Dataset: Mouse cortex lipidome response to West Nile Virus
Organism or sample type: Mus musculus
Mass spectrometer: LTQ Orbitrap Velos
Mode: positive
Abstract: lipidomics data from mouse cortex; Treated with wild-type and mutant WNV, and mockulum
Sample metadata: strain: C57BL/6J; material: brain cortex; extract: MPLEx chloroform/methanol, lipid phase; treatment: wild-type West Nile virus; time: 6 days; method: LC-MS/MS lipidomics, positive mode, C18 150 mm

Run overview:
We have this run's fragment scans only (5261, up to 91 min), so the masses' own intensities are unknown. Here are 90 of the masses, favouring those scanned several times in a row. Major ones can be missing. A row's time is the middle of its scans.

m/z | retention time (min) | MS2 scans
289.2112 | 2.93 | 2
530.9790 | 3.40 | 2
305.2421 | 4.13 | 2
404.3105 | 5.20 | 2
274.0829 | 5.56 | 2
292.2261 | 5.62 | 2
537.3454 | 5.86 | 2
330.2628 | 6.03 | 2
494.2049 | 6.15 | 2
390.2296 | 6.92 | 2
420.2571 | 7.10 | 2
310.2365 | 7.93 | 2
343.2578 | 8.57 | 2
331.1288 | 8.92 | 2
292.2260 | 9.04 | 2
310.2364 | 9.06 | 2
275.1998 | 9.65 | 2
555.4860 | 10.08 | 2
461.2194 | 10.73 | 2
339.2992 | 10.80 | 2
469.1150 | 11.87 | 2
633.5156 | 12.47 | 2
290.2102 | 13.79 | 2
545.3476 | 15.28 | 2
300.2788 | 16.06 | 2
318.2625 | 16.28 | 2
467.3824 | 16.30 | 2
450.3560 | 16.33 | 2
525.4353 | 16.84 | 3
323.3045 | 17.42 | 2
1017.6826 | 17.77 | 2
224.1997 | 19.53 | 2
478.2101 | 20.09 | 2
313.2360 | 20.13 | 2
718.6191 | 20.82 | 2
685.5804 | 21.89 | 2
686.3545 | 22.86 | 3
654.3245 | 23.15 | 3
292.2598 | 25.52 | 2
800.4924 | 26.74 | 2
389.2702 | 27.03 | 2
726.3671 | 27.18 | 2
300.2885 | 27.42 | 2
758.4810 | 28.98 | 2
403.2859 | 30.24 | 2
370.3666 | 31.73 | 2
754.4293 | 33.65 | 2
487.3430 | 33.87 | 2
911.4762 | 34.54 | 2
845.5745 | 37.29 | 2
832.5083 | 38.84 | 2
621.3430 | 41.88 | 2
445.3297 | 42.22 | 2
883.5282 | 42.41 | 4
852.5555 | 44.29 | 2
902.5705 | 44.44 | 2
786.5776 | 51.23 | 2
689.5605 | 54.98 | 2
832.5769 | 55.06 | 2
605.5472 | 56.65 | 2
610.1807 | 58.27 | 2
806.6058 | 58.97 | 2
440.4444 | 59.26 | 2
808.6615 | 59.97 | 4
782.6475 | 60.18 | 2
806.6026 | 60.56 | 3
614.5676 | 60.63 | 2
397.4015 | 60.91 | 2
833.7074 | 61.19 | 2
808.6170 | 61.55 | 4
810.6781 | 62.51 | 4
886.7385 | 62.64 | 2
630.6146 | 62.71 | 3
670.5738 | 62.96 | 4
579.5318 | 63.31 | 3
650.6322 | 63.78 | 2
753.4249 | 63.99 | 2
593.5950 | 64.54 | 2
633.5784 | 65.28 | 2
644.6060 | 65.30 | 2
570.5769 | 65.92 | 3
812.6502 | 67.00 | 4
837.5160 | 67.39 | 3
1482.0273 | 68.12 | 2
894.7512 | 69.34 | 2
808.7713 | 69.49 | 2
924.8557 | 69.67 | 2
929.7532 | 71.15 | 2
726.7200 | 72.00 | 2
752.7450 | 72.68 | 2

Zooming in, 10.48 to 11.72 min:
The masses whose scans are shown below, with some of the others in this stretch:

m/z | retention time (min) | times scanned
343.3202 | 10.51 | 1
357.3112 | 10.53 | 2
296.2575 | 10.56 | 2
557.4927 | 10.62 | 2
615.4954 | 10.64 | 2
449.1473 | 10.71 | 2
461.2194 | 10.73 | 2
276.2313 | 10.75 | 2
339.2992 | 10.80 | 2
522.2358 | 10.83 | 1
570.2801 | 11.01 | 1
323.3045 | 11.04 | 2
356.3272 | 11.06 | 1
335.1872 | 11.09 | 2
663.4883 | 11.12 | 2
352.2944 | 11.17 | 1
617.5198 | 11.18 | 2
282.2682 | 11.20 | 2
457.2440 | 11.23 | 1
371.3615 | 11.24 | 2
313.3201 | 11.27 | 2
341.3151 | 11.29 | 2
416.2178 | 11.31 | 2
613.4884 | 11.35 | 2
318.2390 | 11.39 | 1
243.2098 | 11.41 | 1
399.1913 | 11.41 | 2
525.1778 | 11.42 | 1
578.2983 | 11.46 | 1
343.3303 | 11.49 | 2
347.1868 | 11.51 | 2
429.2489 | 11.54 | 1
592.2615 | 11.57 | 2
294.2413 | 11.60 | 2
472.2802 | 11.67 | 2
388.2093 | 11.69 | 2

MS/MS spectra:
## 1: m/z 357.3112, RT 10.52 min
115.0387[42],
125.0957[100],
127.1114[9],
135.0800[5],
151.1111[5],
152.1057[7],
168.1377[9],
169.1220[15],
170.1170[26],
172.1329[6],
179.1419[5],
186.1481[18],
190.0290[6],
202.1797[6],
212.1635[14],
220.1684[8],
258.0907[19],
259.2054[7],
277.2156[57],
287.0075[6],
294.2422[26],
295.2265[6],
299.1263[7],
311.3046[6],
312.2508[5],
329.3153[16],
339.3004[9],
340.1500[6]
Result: Tentative formulas, best first: C20H41N2O3+, score 0.72. Top candidate: [M+H]+ of C20H40N2O3. Under C20H41N2O3+: assigned ions: 339.3004 C20H39N2O2+, 329.3153 C19H41N2O2+, 311.3046 C19H39N2O+, 294.2422 C18H32NO2+, 212.1635 C12H22NO2+, 202.1797 C11H24NO2+, 186.1481 C10H20NO2+, 179.1419 C12H19O+, 172.1329 C9H18NO2+, 170.1170 C9H16NO2+, 169.1220 C10H17O2+, 168.1377 C10H18NO+, 152.1057 C9H14NO+, 151.1111 C10H15O+, 135.0800 C9H11O+, 127.1114 C8H15O+, 125.0957 C8H13O+, 115.0387 C5H7O3+. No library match.

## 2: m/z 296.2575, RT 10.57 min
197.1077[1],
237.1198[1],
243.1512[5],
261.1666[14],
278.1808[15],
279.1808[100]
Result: Best ion formula, uncertain: C18H34NO2+. Another ion of the same compound would help confirm this. Some main peaks are unassigned, so the spectrum may be mixed.

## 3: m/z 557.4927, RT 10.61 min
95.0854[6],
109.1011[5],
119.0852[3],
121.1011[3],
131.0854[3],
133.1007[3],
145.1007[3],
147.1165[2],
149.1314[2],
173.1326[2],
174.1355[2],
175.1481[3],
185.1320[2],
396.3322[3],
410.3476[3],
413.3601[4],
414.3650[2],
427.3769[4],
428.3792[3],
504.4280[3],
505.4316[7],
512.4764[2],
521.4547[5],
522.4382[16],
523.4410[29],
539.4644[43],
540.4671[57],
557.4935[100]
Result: Losses from the precursor: NH3 to 540.4671. Low-mass fragments fit 145.1007 C11H13+, 133.1007 C10H13+, 131.0854 C10H11+, 121.1011 C9H13+, 119.0852 C9H11+, 109.1011 C8H13+, 95.0854 C7H11+. Formula: undetermined. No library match.

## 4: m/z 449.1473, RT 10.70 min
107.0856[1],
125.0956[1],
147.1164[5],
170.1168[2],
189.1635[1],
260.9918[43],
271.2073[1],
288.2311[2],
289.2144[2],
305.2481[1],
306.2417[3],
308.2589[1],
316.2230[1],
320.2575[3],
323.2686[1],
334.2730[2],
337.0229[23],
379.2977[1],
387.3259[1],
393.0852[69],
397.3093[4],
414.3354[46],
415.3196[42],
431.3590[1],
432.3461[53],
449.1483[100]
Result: Losses from the precursor: C4H8 to 393.0852. Low-mass fragments fit 147.1164 C11H15+. Formula: undetermined. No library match.

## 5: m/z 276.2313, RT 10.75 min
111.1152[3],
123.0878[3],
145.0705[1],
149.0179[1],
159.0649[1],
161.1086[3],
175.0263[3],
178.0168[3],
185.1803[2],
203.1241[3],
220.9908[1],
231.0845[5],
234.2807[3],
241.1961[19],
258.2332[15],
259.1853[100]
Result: The ion is C18H30NO+. A better scan would help confirm this. Some main peaks are unassigned, so the spectrum may be mixed.

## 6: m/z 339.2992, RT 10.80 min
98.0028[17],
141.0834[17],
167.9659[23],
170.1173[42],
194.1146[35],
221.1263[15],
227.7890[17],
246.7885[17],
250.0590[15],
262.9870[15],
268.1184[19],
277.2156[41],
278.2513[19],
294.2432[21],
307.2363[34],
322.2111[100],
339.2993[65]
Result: Losses from the precursor: C2H7N to 294.2432. Low-mass fragments fit 170.1173 C9H16NO2+. Formula: undetermined. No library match.

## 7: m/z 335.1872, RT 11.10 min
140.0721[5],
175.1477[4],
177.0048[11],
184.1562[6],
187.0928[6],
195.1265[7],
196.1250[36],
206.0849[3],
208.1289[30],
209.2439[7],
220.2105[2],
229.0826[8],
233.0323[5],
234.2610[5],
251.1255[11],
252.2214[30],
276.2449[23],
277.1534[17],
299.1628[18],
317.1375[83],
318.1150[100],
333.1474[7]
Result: The ion is C19H28ClN2O+. A better scan would help confirm this. Some main peaks are unassigned, so the spectrum may be mixed.

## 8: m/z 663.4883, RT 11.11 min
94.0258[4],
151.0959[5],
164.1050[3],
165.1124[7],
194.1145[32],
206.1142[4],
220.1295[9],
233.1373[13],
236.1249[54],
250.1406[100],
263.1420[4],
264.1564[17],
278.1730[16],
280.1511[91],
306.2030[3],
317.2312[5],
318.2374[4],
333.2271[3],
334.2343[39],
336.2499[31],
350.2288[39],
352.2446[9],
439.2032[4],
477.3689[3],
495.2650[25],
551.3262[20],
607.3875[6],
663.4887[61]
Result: Best ion formula, uncertain: C36H68N2NaO7+. This spectrum alone may not be enough to confirm it. Estimated probability 0.64.
Assigned peaks:
151.0959 C6H15O4+
165.1124 C7H17O4+
194.1145 C9H17NNaO2+
206.1142 C10H17NNaO2+
220.1295 C11H19NNaO2+
233.1373 C11H21O5+
236.1249 C11H19NNaO3+
250.1406 C12H21NNaO3+
264.1564 C13H23NNaO3+
278.1730 C14H25NNaO3+
280.1511 C13H23NNaO4+
317.2312 C17H33O5+
334.2343 C18H33NNaO3+
336.2499 C18H35NNaO3+
350.2288 C18H33NNaO4+
352.2446 C18H35NNaO4+
663.4887 precursor
Structure candidates for C36H68N2O7 [M+Na]+, most likely first:
CC(C)CCCCCCCCCCCC(=O)OC(CCCCCCCCCCC(C)C)CC(=O)NCC(=O)NC(CO)C(=O)O, p=0.18
CC(C)CCCCCCCCCCCC(CC(=O)NCC(=O)NC(CO)C(=O)O)OC(=O)CCCCCCCCCCC(C)C (in silico), p=0.04
Topostin D (D640), CCCCCCCCCCCCCC(CC(=O)NCC(=O)NC(CO)C(=O)O)OC(=O)CCCCCCCCCCCC(C)C, p=0.03
NAGlySer 15:0/16:0, CCCCCCCCCCCCCCC(=O)OC(CCCCCCCC)CCCCCCC(=O)NCC(=O)NC(CO)C(=O)O, p=0.03
other, p=0.72

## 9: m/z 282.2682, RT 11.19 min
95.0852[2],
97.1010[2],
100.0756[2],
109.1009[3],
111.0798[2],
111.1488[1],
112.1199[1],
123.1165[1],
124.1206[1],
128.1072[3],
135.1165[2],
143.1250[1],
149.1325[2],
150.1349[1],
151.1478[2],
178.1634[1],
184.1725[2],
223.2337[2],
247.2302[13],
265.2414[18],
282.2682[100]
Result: Losses from the precursor: NH3 to 265.2414. Formula: undetermined. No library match.

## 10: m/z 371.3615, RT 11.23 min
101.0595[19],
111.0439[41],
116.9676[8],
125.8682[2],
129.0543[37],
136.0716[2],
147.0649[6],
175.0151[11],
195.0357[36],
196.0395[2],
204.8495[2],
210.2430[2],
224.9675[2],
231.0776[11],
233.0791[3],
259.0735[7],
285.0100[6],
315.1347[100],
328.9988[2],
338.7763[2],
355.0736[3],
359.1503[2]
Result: Low-mass fragments fit 111.0439 C6H7O2+, 101.0595 C5H9O2+. Formula: undetermined. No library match.

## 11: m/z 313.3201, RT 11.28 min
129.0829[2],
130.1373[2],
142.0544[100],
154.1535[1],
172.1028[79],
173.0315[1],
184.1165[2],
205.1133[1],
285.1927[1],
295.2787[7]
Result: The ion is C19H41N2O+. A better scan would help confirm this. Some main peaks are unassigned, so the spectrum may be mixed.

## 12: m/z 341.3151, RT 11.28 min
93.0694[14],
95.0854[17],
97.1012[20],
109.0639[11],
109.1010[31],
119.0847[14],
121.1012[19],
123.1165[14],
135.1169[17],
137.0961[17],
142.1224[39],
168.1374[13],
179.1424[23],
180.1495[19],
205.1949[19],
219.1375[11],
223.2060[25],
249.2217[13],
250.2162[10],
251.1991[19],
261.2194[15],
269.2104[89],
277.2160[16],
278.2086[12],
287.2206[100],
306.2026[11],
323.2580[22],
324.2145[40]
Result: Low-mass fragments fit 142.1224 C8H16NO+, 137.0961 C9H13O+, 135.1169 C10H15+, 123.1165 C9H15+, 121.1012 C9H13+, 119.0847 C9H11+, 109.1010 C8H13+, 97.1012 C7H13+, 95.0854 C7H11+, 93.0694 C7H9+. Formula: undetermined. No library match.

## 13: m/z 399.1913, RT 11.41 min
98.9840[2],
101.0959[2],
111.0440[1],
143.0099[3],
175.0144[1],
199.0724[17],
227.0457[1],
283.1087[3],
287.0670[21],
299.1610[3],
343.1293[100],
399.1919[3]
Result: Losses from the precursor: C4H8 to 343.1293. Tentative formulas, best first: C20H32O6P+, score 0.54; C25H28NaO3+, score 0.08. Top candidate: [M+H]+ of C20H31O6P. Under C20H32O6P+: peaks explained: 343.1293 C16H24O6P+, 287.0670 C12H16O6P+, 199.0724 C6H16O5P+. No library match.

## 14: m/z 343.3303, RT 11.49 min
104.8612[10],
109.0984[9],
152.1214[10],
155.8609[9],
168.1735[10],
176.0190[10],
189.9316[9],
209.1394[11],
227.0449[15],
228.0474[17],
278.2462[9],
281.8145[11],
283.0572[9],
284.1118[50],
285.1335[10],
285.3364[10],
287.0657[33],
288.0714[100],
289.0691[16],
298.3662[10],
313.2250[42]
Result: Best ion formula, uncertain: C20H43N2O2+. A better scan would help confirm this. Some main peaks are unassigned, so the spectrum may be mixed.

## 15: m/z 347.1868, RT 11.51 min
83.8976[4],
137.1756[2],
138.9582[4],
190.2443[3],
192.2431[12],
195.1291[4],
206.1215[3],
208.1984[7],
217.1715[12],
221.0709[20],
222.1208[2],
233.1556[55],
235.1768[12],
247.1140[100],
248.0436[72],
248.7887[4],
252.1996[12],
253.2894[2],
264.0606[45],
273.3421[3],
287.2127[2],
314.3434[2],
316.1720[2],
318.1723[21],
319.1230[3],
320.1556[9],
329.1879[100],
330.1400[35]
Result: The ion is C20H28ClN2O+. A better scan would help confirm this. Some main peaks are unassigned, so the spectrum may be mixed.

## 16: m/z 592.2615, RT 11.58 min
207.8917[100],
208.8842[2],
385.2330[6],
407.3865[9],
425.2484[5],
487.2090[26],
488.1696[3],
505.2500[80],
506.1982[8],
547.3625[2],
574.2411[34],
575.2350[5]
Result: The ion is C28H44NNaO9P+. A better scan would help confirm this. Some main peaks are unassigned, so the spectrum may be mixed.

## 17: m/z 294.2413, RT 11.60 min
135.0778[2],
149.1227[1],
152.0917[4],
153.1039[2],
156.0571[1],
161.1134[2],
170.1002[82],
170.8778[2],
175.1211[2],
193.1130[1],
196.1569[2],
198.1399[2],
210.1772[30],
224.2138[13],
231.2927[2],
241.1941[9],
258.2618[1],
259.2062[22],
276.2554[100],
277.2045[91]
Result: Best ion formula, uncertain: C18H32NO2+. Some main peaks are unassigned, so the spectrum may be mixed.

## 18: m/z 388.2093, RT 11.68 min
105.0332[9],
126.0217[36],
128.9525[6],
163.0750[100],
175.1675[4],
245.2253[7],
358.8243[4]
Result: Best ion formula, uncertain: C22H30NO5+. Estimated probability 0.74.
Assigned peaks:
105.0332 C7H5O+
163.0750 C10H11O2+

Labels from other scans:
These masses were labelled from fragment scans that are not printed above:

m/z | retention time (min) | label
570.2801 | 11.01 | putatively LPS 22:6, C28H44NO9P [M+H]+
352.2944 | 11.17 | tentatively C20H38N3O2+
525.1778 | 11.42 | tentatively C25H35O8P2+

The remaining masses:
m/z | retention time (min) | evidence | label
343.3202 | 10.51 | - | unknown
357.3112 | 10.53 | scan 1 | unknown
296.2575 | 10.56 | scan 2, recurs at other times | tentatively C18H34NO2+ (the spectrum may be mixed) (perhaps background, or a peak's tail)
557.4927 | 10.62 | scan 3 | unknown
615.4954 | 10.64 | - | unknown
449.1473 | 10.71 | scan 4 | unknown
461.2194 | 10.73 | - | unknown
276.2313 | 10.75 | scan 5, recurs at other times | probably C18H30NO+ (the spectrum may be mixed) (perhaps background, or a peak's tail)
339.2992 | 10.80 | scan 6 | unknown
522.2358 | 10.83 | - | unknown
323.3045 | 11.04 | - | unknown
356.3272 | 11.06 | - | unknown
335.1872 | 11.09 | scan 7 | probably C19H28ClN2O+ (the spectrum may be mixed)
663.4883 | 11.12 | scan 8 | tentatively C36H68N2NaO7+
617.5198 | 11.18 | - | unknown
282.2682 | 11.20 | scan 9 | unknown
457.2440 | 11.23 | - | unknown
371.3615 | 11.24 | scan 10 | unknown
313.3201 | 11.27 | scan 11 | probably C19H41N2O+ (the spectrum may be mixed)
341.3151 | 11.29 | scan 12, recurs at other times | unknown (perhaps background, or a peak's tail)
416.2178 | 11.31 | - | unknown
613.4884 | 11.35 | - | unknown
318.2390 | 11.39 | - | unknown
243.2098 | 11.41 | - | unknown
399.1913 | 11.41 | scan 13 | unknown
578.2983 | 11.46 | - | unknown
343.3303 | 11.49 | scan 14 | tentatively C20H43N2O2+ (the spectrum may be mixed)
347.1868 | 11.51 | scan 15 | probably C20H28ClN2O+ (the spectrum may be mixed)
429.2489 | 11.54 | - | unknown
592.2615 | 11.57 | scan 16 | probably C28H44NNaO9P+ (the spectrum may be mixed)
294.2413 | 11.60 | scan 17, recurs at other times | tentatively C18H32NO2+ (the spectrum may be mixed) (perhaps background, or a peak's tail)
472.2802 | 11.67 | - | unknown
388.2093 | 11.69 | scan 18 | tentatively C22H30NO5+